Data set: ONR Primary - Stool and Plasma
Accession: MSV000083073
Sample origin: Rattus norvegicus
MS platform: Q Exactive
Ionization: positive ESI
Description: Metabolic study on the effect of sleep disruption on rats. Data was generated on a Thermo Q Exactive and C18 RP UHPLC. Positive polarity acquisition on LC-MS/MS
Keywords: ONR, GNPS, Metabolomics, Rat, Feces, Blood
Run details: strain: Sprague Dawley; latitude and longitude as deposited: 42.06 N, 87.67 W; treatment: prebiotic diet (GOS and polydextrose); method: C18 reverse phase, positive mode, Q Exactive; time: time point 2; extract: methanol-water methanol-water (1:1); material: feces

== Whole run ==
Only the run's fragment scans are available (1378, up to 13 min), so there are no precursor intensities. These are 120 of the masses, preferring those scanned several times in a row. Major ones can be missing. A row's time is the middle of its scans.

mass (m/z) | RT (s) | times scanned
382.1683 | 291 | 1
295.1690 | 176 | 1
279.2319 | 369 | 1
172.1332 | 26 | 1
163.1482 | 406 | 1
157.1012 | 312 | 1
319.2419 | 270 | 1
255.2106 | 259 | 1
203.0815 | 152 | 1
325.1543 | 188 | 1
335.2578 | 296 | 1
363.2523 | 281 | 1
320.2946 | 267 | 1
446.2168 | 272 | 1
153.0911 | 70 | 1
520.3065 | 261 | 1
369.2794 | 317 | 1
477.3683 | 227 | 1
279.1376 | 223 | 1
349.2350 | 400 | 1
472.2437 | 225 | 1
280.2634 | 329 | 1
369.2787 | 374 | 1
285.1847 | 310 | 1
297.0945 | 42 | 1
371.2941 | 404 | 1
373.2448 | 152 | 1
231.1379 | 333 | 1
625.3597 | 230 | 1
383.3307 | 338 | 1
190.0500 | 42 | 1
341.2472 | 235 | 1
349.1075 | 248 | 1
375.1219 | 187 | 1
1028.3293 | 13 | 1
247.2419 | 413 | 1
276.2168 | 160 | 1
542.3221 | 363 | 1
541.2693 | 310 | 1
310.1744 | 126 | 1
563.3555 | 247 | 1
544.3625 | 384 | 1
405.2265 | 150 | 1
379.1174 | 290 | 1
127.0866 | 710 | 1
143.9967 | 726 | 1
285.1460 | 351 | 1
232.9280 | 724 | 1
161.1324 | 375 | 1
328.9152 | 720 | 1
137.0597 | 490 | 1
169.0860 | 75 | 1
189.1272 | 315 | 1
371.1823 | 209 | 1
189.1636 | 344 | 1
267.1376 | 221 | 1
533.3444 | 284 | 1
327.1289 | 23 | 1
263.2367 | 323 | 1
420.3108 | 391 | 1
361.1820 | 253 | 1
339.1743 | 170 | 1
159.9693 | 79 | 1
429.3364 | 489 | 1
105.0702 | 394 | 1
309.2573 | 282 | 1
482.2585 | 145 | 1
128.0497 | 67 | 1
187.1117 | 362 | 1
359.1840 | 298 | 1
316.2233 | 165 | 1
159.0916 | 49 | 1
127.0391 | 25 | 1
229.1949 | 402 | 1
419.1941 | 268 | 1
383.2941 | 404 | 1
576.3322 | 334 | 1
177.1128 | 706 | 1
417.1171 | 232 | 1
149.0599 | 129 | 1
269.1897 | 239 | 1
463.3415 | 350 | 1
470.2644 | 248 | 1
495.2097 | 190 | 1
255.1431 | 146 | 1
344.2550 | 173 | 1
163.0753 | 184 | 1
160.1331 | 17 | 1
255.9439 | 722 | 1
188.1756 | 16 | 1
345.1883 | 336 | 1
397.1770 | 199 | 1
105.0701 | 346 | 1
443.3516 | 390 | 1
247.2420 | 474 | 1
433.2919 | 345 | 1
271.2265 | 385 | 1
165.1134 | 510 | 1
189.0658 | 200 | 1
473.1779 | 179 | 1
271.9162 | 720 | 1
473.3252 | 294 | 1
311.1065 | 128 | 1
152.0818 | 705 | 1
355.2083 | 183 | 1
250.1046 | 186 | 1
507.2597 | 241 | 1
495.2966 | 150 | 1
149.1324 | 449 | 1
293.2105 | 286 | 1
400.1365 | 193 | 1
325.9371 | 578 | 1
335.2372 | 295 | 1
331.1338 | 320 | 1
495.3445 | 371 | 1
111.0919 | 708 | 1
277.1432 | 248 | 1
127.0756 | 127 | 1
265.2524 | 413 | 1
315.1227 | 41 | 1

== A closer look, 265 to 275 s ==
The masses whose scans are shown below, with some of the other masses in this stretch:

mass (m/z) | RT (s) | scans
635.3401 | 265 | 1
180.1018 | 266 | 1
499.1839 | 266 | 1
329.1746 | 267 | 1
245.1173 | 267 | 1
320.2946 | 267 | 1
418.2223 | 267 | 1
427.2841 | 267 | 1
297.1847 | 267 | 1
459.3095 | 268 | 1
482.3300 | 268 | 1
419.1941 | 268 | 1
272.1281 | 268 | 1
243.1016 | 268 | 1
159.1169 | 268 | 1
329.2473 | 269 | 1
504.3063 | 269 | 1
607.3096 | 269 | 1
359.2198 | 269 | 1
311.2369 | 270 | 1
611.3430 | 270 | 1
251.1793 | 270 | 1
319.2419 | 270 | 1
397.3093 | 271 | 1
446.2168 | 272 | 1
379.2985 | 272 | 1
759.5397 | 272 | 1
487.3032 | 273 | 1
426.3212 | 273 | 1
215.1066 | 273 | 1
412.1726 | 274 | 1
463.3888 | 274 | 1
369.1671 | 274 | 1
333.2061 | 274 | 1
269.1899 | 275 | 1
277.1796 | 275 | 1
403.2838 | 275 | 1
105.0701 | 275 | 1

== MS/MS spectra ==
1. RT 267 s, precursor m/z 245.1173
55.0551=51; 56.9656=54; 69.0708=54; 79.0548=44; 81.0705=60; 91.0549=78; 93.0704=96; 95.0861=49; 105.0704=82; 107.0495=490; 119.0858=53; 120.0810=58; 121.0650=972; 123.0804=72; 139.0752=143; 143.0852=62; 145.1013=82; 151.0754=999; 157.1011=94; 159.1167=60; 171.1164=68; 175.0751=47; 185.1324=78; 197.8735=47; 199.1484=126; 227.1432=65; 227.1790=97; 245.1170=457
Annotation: [M+H]+ of C15H16O3; probably Batatasin IV, COc1cc(O)cc(CCc2ccccc2O)c1 or a near isomer. Class: Stilbenes.
Assigned peaks:
- 55.0551 C4H7+ loss of C11H10O3
- 69.0708 C5H9+ loss of C10H8O3
- 79.0548 C6H7+ loss of C9H10O3
- 81.0705 C6H9+ loss of C9H8O3
- 91.0549 C7H7+ loss of C8H10O3
- 93.0704 C7H9+ loss of C8H8O3
- 95.0861 C7H11+ loss of C8H6O3
- 105.0704 C8H9+ loss of C7H8O3
- 107.0495 C7H7O+ loss of C8H10O2
- 119.0858 C9H11+ loss of C6H6O3
- 121.0650 C8H9O+ loss of C7H8O2
- 123.0804 C8H11O+ loss of C7H6O2
- 139.0752 C8H11O2+ loss of C7H6O
- 143.0852 C11H11+ loss of C4H6O3
- 145.1013 C11H13+ loss of C4H4O3
- 151.0754 C9H11O2+ loss of C6H6O
- 157.1011 C12H13+ loss of C3H4O3
- 159.1167 C12H15+ loss of C3H2O3
- 171.1164 C13H15+ loss of C2H2O3
- 175.0751 C11H11O2+ loss of C4H6O
- 245.1170 C15H17O3+ precursor
Structure candidates for C15H16O3 [M+H]+, most likely first:
- Batatasin IV, COc1cc(O)cc(CCc2ccccc2O)c1 (0.40)
- COc1cc(O)cc(CCc2ccc(O)cc2)c1 (0.23)
- batatasin III, COc1cc(O)cc(CCc2cccc(O)c2)c1 (0.09)
- other (0.28)

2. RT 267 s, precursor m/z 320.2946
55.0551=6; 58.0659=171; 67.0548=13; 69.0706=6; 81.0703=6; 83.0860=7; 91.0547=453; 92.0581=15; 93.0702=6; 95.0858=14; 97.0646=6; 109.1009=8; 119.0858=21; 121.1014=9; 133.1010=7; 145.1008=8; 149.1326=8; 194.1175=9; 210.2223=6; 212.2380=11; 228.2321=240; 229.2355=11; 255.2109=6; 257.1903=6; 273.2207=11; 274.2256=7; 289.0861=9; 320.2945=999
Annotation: Likely formula C21H38NO ([M]+, ion C21H38NO+). Class: Benzene and substituted derivatives.
Assigned peaks:
- 58.0659 C3H8N+
- 91.0547 C7H7+
- 119.0858 C9H11+
- 228.2321 C14H30NO+ loss of C7H8
- 320.2945 C21H38NO+ precursor
Structure candidates for C21H38NO [M]+, most likely first:
- benzyl-(12-hydroxydodecyl)-dimethylazanium, C[N+](C)(CCCCCCCCCCCCO)Cc1ccccc1 (0.48)
- benzyl-(2-hydroxydodecyl)-dimethylazanium, CCCCCCCCCCC(O)C[N+](C)(C)Cc1ccccc1 (0.12)
- benzyl-(11-hydroxydodecyl)-dimethylazanium, CC(O)CCCCCCCCCC[N+](C)(C)Cc1ccccc1 (0.10)
- other (0.30)

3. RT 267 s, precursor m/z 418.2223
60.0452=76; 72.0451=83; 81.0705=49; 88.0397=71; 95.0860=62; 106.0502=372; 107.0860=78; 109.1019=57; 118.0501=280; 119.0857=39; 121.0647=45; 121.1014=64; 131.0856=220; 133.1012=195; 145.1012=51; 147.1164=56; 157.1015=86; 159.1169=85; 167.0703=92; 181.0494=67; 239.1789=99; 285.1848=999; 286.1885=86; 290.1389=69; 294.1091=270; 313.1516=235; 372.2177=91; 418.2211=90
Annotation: Ion formula C23H32NO6+; adduct and structure open. Class: Prenol lipids.
Assigned peaks:
- 60.0452 C2H6NO+
- 72.0451 C3H6NO+
- 81.0705 C6H9+
- 88.0397 C3H6NO2+
- 95.0860 C7H11+
- 106.0502 C3H8NO3+
- 107.0860 C8H11+
- 109.1019 C8H13+
- 118.0501 C4H8NO3+
- 121.0647 C8H9O+
- 121.1014 C9H13+
- 131.0856 C10H11+
- 133.1012 C10H13+
- 145.1012 C11H13+
- 147.1164 C11H15+
- 157.1015 C12H13+
- 159.1169 C12H15+
- 167.0703 C9H11O3+
- 181.0494 C9H9O4+
- 239.1789 C18H23+ loss of C5H9NO6
- 285.1848 C19H25O2+ loss of C4H7NO4
- 290.1389 C16H20NO4+ loss of C7H12O2
- 313.1516 C15H23NO6+•
- 372.2177 C22H30NO4+ loss of CH2O2
- 418.2211 C23H32NO6+ precursor

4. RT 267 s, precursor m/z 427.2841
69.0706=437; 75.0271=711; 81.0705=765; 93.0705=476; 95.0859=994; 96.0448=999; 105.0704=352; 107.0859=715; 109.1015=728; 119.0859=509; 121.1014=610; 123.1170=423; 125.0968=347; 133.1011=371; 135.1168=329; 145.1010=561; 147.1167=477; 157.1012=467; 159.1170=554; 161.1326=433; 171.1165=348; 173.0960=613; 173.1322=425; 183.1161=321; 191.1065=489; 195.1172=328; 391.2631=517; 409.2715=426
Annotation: Ion formula C27H39O4+; adduct and structure open.
Assigned peaks:
- 69.0706 C5H9+
- 81.0705 C6H9+
- 93.0705 C7H9+
- 95.0859 C7H11+
- 105.0704 C8H9+
- 107.0859 C8H11+
- 109.1015 C8H13+
- 119.0859 C9H11+
- 121.1014 C9H13+
- 123.1170 C9H15+
- 125.0968 C8H13O+
- 133.1011 C10H13+
- 135.1168 C10H15+
- 145.1010 C11H13+
- 147.1167 C11H15+
- 157.1012 C12H13+
- 159.1170 C12H15+
- 161.1326 C12H17+
- 171.1165 C13H15+
- 173.0960 C12H13O+
- 173.1322 C13H17+
- 191.1065 C12H15O2+
- 195.1172 C15H15+
- 391.2631 C27H35O2+ loss of 2 H2O

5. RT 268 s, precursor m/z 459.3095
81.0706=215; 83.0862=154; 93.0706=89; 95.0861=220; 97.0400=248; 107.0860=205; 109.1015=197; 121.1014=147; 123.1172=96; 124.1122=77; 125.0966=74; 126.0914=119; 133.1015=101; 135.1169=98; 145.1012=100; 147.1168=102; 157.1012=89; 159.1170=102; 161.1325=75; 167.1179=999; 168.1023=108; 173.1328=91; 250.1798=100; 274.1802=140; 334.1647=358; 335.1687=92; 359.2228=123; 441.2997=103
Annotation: Tentative composition C28H43O5+. This scan alone may not settle the call.

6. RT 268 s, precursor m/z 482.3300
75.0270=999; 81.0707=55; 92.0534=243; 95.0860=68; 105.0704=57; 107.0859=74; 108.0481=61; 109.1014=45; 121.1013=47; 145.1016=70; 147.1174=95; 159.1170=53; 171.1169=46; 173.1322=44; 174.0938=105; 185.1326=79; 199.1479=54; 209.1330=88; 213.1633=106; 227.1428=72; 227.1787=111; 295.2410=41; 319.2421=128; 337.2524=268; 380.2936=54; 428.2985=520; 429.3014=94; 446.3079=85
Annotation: Tentatively CSCCNC(=O)CCC(C)C1CCC2C3C(O)CC4CC(O)CCC4(C)C3CC(O)C12C or a related isomer (C27H47NO4S, [M+H]+). Class: Steroids and steroid derivatives.
Assigned peaks:
- 75.0270 C3H7S+
- 81.0707 C6H9+
- 92.0534 C3H10NS+
- 95.0860 C7H11+
- 105.0704 C8H9+
- 107.0859 C8H11+
- 108.0481 C3H10NOS+
- 109.1014 C8H13+
- 121.1013 C9H13+
- 145.1016 C11H13+
- 147.1174 C11H15+
- 159.1170 C12H15+
- 171.1169 C13H15+
- 173.1322 C13H17+
- 185.1326 C14H17+
- 199.1479 C15H19+
- 209.1330 C16H17+
- 213.1633 C16H21+
- 227.1428 C16H19O+
- 319.2421 C24H31+
- 337.2524 C24H33O+
- 428.2985 C27H42NOS+ loss of 3 H2O
- 446.3079 C27H44NO2S+ loss of 2 H2O
Structure candidates for C27H47NO4S [M+H]+, most likely first:
- CSCCNC(=O)CCC(C)C1CCC2C3C(O)CC4CC(O)CCC4(C)C3CC(O)C12C (0.37)
- CSCCNC(=O)CCC(C)C1CCC2C3C(O)C(O)C4CC(O)CCC4(C)C3CCC12C (0.14)
- CSCCNC(=O)CCC(C)C1C(O)CC2C3C(O)CC4CC(O)CCC4(C)C3CCC21C (in silico) (0.03)
- other (0.46)

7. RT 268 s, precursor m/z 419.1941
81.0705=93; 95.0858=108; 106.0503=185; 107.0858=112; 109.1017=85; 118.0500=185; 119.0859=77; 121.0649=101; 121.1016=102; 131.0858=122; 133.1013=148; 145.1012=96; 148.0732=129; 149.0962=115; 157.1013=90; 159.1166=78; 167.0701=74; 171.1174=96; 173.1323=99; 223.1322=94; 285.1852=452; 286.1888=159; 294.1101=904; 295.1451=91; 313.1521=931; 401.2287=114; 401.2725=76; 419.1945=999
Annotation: Likely formula C23H28N2O4 ([M+Na]+, ion C23H28N2NaO4+). This scan alone may not settle the call.
Assigned peaks:
- 81.0705 C6H9+
- 95.0858 C7H11+
- 106.0503 C3H8NO3+
- 107.0858 C8H11+
- 109.1017 C8H13+
- 118.0500 C4H8NO3+
- 119.0859 C9H11+
- 121.0649 C8H9O+
- 121.1016 C9H13+
- 131.0858 C10H11+
- 133.1013 C10H13+
- 145.1012 C11H13+
- 148.0732 C7H11NNaO+
- 149.0962 C10H13O+
- 157.1013 C12H13+
- 159.1166 C12H15+
- 167.0701 C9H11O3+
- 171.1174 C13H15+
- 173.1323 C13H17+
- 285.1852 C19H25O2+ loss of C4H3N2NaO2
- 294.1101 C16H17NNaO3+ loss of C7H11NO
- 313.1521 C16H22N2NaO3+ loss of C7H6O
- 419.1945 C23H28N2NaO4+ precursor

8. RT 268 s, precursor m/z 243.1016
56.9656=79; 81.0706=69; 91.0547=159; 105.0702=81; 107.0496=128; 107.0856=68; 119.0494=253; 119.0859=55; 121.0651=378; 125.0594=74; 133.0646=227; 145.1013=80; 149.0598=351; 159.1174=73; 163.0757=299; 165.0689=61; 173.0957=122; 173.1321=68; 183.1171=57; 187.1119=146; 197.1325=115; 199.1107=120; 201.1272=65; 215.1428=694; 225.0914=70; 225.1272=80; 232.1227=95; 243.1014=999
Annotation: Ion formula C15H15O3+; adduct and structure open.
Assigned peaks:
- 81.0706 C6H9+ loss of C9H6O3
- 91.0547 C7H7+ loss of C8H8O3
- 105.0702 C8H9+ loss of C7H6O3
- 107.0496 C7H7O+ loss of C8H8O2
- 107.0856 C8H11+ loss of C7H4O3
- 119.0494 C8H7O+ loss of C7H8O2
- 119.0859 C9H11+ loss of C6H4O3
- 121.0651 C8H9O+ loss of C7H6O2
- 125.0594 C7H9O2+ loss of C8H6O
- 133.0646 C9H9O+ loss of C6H6O2
- 145.1013 C11H13+ loss of C4H2O3
- 149.0598 C9H9O2+ loss of C6H6O
- 159.1174 C12H15+ loss of C3O3
- 163.0757 C10H11O2+ loss of C5H4O
- 173.0957 C12H13O+ loss of C3H2O2
- 187.1119 C13H15O+ loss of C2O2
- 225.0914 C15H13O2+ loss of H2O
- 243.1014 C15H15O3+ precursor

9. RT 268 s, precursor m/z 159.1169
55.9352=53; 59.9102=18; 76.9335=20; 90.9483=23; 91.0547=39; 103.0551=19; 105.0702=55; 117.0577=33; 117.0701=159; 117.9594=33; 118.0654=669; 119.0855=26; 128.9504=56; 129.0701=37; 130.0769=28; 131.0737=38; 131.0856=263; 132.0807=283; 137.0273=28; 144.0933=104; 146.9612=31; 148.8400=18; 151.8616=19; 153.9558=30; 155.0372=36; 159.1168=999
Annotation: Tentative composition C12H15+. Possibly formed in the source.

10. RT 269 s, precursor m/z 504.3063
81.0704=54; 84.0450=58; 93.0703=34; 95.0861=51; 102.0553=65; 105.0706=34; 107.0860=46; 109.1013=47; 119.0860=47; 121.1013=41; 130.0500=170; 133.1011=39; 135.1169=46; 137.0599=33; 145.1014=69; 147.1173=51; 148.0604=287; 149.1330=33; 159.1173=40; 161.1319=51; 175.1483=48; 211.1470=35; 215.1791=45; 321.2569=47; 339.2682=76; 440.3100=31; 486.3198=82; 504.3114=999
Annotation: Candidate ion formulas, none certain: C27H42N3O6+ 0.45; C23H48NNaO7P+ 0.36. Fragments with one fitting formula: 159.1173 C12H15+, 149.1330 C11H17+, 147.1173 C11H15+, 145.1014 C11H13+, 135.1169 C10H15+, 133.1011 C10H13+, 130.0500 C5H8NO3+, 121.1013 C9H13+, 119.0860 C9H11+, 109.1013 C8H13+, 107.0860 C8H11+, 105.0706 C8H9+, 102.0553 C4H8NO2+, 95.0861 C7H11+, 93.0703 C7H9+, 84.0450 C4H6NO+, 81.0704 C6H9+.

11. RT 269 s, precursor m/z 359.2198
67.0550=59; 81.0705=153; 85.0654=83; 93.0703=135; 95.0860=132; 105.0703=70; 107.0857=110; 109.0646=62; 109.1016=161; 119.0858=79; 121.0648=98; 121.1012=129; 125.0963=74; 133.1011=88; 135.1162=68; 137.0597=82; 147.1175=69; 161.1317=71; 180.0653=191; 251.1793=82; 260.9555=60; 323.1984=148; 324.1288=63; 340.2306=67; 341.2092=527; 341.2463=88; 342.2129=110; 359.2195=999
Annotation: Tentative composition C20H32NaO4+.
Assigned peaks:
- 67.0550 C5H7+
- 81.0705 C6H9+
- 85.0654 C5H9O+
- 93.0703 C7H9+
- 95.0860 C7H11+
- 105.0703 C8H9+
- 107.0857 C8H11+
- 109.0646 C7H9O+
- 109.1016 C8H13+
- 119.0858 C9H11+
- 121.0648 C8H9O+
- 121.1012 C9H13+
- 125.0963 C8H13O+
- 133.1011 C10H13+
- 135.1162 C10H15+
- 137.0597 C8H9O2+
- 147.1175 C11H15+
- 251.1793 C19H23+
- 341.2092 C20H30NaO3+ loss of H2O
- 359.2195 C20H32NaO4+ precursor
Structure candidates for C20H32O4 [M+Na]+, most likely first:
- PGB1, CCCCCC(O)C=CC1=C(CCCCCCC(=O)O)C(=O)CC1 (0.26)
- Prostaglandin A1, CCCCCC(O)C=CC1C=CC(=O)C1CCCCCCC(=O)O (0.12)
- 11-deoxy Prostaglandin E2, CCCCCC(O)C=CC1CCC(=O)C1CC=CCCCC(=O)O (0.04)
- other (0.58)

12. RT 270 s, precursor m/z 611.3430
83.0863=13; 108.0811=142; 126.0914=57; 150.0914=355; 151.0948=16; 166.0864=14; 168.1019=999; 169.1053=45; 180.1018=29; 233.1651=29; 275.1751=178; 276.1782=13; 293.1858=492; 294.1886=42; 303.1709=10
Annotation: Tentative composition C33H47N4O7+. Class: Tetrapyrroles and derivatives.
Assigned peaks:
- 108.0811 C7H10N+
- 126.0914 C7H12NO+
- 150.0914 C9H12NO+
- 168.1019 C9H14NO2+
- 275.1751 C16H23N2O2+
- 293.1858 C16H25N2O3+

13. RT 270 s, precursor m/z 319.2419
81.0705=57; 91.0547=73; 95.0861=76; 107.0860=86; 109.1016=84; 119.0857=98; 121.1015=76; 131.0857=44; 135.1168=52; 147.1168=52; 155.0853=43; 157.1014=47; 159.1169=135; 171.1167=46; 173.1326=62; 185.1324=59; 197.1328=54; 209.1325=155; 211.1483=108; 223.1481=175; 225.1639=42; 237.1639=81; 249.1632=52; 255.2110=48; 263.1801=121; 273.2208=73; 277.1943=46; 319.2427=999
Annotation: Tentative composition C24H31+.
Assigned peaks:
- 81.0705 C6H9+
- 91.0547 C7H7+
- 95.0861 C7H11+
- 107.0860 C8H11+
- 109.1016 C8H13+
- 119.0857 C9H11+
- 121.1015 C9H13+ loss of C15H18
- 131.0857 C10H11+ loss of C14H20
- 135.1168 C10H15+ loss of C14H16
- 147.1168 C11H15+ loss of C13H16
- 155.0853 C12H11+ loss of C12H20
- 157.1014 C12H13+ loss of C12H18
- 159.1169 C12H15+ loss of C12H16
- 171.1167 C13H15+ loss of C11H16
- 173.1326 C13H17+ loss of C11H14
- 185.1324 C14H17+ loss of C10H14
- 197.1328 C15H17+ loss of C9H14
- 209.1325 C16H17+ loss of C8H14
- 211.1483 C16H19+ loss of C8H12
- 223.1481 C17H19+ loss of C7H12
- 225.1639 C17H21+ loss of C7H10
- 237.1639 C18H21+ loss of C6H10
- 249.1632 C19H21+ loss of C5H10
- 255.2110 C19H27+ loss of C5H4
- 263.1801 C20H23+ loss of C4H8
- 319.2427 C24H31+ precursor

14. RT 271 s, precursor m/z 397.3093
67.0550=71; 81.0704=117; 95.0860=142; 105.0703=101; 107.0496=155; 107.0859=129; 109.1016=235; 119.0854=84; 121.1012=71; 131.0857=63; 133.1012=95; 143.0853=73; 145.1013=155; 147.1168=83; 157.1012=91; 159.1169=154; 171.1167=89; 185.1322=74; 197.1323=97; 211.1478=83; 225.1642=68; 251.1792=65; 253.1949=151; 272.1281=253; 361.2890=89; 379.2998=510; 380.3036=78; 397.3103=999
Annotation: Ion formula C27H41O2+; adduct and structure open. Class: Steroids and steroid derivatives.
Assigned peaks:
- 67.0550 C5H7+
- 81.0704 C6H9+
- 95.0860 C7H11+
- 105.0703 C8H9+
- 107.0496 C7H7O+
- 107.0859 C8H11+
- 109.1016 C8H13+
- 119.0854 C9H11+
- 121.1012 C9H13+
- 131.0857 C10H11+
- 133.1012 C10H13+
- 143.0853 C11H11+
- 145.1013 C11H13+
- 147.1168 C11H15+
- 157.1012 C12H13+
- 159.1169 C12H15+
- 171.1167 C13H15+
- 185.1322 C14H17+
- 197.1323 C15H17+
- 211.1478 C16H19+ loss of C11H22O2
- 225.1642 C17H21+ loss of C10H20O2
- 251.1792 C19H23+ loss of C8H18O2
- 253.1949 C19H25+ loss of C8H16O2
- 361.2890 C27H37+ loss of 2 H2O
- 379.2998 C27H39O+ loss of H2O
- 397.3103 C27H41O2+ precursor

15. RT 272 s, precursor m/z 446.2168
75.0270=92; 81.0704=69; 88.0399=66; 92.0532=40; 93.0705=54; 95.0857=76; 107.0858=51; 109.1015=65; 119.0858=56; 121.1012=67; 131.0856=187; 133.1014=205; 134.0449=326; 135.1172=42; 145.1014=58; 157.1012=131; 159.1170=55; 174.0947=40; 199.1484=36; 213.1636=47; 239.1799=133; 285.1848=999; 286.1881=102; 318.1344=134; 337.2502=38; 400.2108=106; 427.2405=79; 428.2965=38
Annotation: Likely formula C24H31NO7 ([M+H]+, ion C24H32NO7+).
Assigned peaks:
- 81.0704 C6H9+
- 88.0399 C3H6NO2+
- 93.0705 C7H9+
- 95.0857 C7H11+
- 107.0858 C8H11+
- 109.1015 C8H13+
- 119.0858 C9H11+
- 121.1012 C9H13+
- 131.0856 C10H11+
- 133.1014 C10H13+
- 134.0449 C4H8NO4+
- 135.1172 C10H15+
- 145.1014 C11H13+
- 157.1012 C12H13+
- 159.1170 C12H15+
- 213.1636 C16H21+
- 239.1799 C18H23+
- 285.1848 C19H25O2+ loss of C5H7NO5
- 318.1344 C17H20NO5+ loss of C7H12O2

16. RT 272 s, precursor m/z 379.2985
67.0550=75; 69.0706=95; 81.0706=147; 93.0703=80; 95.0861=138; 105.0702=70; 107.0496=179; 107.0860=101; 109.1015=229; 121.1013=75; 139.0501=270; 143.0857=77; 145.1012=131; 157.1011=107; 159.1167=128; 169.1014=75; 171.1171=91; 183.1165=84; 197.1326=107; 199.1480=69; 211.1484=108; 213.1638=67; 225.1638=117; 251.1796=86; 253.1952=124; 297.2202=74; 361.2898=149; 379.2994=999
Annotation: Ion formula C27H39O+; adduct and structure open. Class: Steroids and steroid derivatives.
Assigned peaks:
- 67.0550 C5H7+
- 69.0706 C5H9+
- 81.0706 C6H9+
- 93.0703 C7H9+
- 95.0861 C7H11+
- 105.0702 C8H9+
- 107.0496 C7H7O+
- 107.0860 C8H11+
- 109.1015 C8H13+
- 121.1013 C9H13+
- 143.0857 C11H11+
- 145.1012 C11H13+
- 157.1011 C12H13+
- 159.1167 C12H15+
- 169.1014 C13H13+
- 171.1171 C13H15+
- 183.1165 C14H15+ loss of C13H24O
- 197.1326 C15H17+ loss of C12H22O
- 199.1480 C15H19+ loss of C12H20O
- 211.1484 C16H19+ loss of C11H20O
- 213.1638 C16H21+ loss of C11H18O
- 225.1638 C17H21+ loss of C10H18O
- 251.1796 C19H23+ loss of C8H16O
- 253.1952 C19H25+ loss of C8H14O
- 361.2898 C27H37+ loss of H2O
- 379.2994 C27H39O+ precursor

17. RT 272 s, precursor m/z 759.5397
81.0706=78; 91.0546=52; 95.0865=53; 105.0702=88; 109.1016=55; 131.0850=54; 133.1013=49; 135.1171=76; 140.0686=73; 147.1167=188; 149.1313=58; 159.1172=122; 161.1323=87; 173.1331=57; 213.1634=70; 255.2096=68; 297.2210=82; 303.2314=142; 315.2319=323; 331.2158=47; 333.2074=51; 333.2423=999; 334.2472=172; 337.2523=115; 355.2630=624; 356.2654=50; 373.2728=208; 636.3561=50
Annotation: Fragments with one fitting formula: 173.1331 C13H17+, 161.1323 C12H17+, 159.1172 C12H15+, 147.1167 C11H15+, 135.1171 C10H15+, 109.1016 C8H13+, 105.0702 C8H9+, 91.0546 C7H7+, 81.0706 C6H9+.

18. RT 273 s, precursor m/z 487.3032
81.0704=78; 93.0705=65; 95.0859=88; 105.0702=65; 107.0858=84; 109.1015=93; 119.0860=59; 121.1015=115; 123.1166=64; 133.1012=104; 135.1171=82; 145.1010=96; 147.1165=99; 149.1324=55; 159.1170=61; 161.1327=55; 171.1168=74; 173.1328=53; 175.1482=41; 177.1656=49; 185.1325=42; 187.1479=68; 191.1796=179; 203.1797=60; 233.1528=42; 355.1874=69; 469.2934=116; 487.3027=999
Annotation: Tentative composition C27H44NaO6+.
Assigned peaks:
- 81.0704 C6H9+
- 93.0705 C7H9+
- 95.0859 C7H11+
- 105.0702 C8H9+
- 107.0858 C8H11+
- 109.1015 C8H13+
- 119.0860 C9H11+
- 121.1015 C9H13+
- 123.1166 C9H15+
- 133.1012 C10H13+
- 135.1171 C10H15+
- 145.1010 C11H13+
- 147.1165 C11H15+
- 149.1324 C11H17+
- 159.1170 C12H15+
- 161.1327 C12H17+
- 171.1168 C13H15+
- 173.1328 C13H17+
- 175.1482 C13H19+
- 185.1325 C14H17+
- 187.1479 C14H19+
- 191.1796 C14H23+
- 203.1797 C15H23+
- 355.1874 C20H28NaO4+ loss of C7H16O2
- 469.2934 C27H42NaO5+ loss of H2O
- 487.3027 C27H44NaO6+ precursor

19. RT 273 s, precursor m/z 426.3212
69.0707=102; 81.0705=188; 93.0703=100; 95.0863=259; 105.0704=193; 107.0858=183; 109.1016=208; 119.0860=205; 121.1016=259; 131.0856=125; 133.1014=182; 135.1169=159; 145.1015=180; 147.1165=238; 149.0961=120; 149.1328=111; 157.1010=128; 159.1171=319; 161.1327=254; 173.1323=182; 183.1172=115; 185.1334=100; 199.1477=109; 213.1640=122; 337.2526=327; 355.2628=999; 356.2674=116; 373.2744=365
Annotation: Likely Muricholic acid, CC(CCC(=O)O)C1CCC2C3C(O)C(O)C4CC(O)CCC4(C)C3CCC12C (C24H40O5, [M+NH4]+). Class: Steroids and steroid derivatives.
Assigned peaks:
- 69.0707 C5H9+
- 81.0705 C6H9+
- 93.0703 C7H9+
- 95.0863 C7H11+
- 105.0704 C8H9+
- 107.0858 C8H11+
- 109.1016 C8H13+
- 119.0860 C9H11+
- 121.1016 C9H13+
- 131.0856 C10H11+
- 133.1014 C10H13+
- 135.1169 C10H15+
- 145.1015 C11H13+
- 147.1165 C11H15+
- 149.0961 C10H13O+
- 149.1328 C11H17+
- 157.1010 C12H13+
- 159.1171 C12H15+
- 161.1327 C12H17+
- 173.1323 C13H17+
- 183.1172 C14H15+
- 185.1334 C14H17+
- 199.1477 C15H19+
- 213.1640 C16H21+
- 337.2526 C24H33O+
- 355.2628 C24H35O2+
- 373.2744 C24H37O3+ loss of 2 H2O + NH3
Structure candidates for C24H40O5 [M+NH4]+, most likely first:
- Muricholic acid, CC(CCC(=O)O)C1CCC2C3C(O)C(O)C4CC(O)CCC4(C)C3CCC12C (0.71)
- CC(CCC(=O)O)C1CCC2C3C(O)CC4CC(O)CCC4(C)C3C(O)CC12C (0.05)
- other (0.24)

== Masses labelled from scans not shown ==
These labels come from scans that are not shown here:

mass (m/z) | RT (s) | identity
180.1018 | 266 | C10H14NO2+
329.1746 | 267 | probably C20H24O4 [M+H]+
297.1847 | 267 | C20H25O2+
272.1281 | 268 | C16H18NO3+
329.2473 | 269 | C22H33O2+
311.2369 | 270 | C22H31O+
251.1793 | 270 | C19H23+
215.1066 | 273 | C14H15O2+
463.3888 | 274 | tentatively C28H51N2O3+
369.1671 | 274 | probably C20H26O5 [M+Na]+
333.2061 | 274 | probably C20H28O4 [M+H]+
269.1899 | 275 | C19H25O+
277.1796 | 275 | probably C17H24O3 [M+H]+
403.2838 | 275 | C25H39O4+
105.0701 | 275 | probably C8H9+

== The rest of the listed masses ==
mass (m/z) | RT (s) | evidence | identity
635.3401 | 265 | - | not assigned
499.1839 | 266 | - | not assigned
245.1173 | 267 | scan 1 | likely Batatasin IV or an isomer, C15H16O3 [M+H]+
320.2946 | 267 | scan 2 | probably C21H38NO [M]+
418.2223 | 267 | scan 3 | C23H32NO6+
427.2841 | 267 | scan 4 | C27H39O4+
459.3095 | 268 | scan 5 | tentatively C28H43O5+
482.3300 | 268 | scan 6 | tentatively CSCCNC(=O)CCC(C)C1CCC2C3C(O)CC4CC(O)CCC4(C)C3CC(O)C12C or an isomer, C27H47NO4S [M+H]+
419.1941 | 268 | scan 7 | probably C23H28N2O4 [M+Na]+
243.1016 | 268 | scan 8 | C15H15O3+
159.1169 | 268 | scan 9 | tentatively C12H15+
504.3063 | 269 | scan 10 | not assigned
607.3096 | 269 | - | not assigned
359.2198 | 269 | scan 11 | tentatively C20H32NaO4+
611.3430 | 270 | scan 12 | tentatively C33H47N4O7+
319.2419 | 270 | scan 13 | tentatively C24H31+
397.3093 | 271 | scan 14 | C27H41O2+
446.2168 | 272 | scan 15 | probably C24H31NO7 [M+H]+
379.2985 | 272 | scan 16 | C27H39O+
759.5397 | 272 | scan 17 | not assigned
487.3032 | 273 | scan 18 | tentatively C27H44NaO6+
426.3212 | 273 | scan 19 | likely Muricholic acid, C24H40O5 [M+NH4]+
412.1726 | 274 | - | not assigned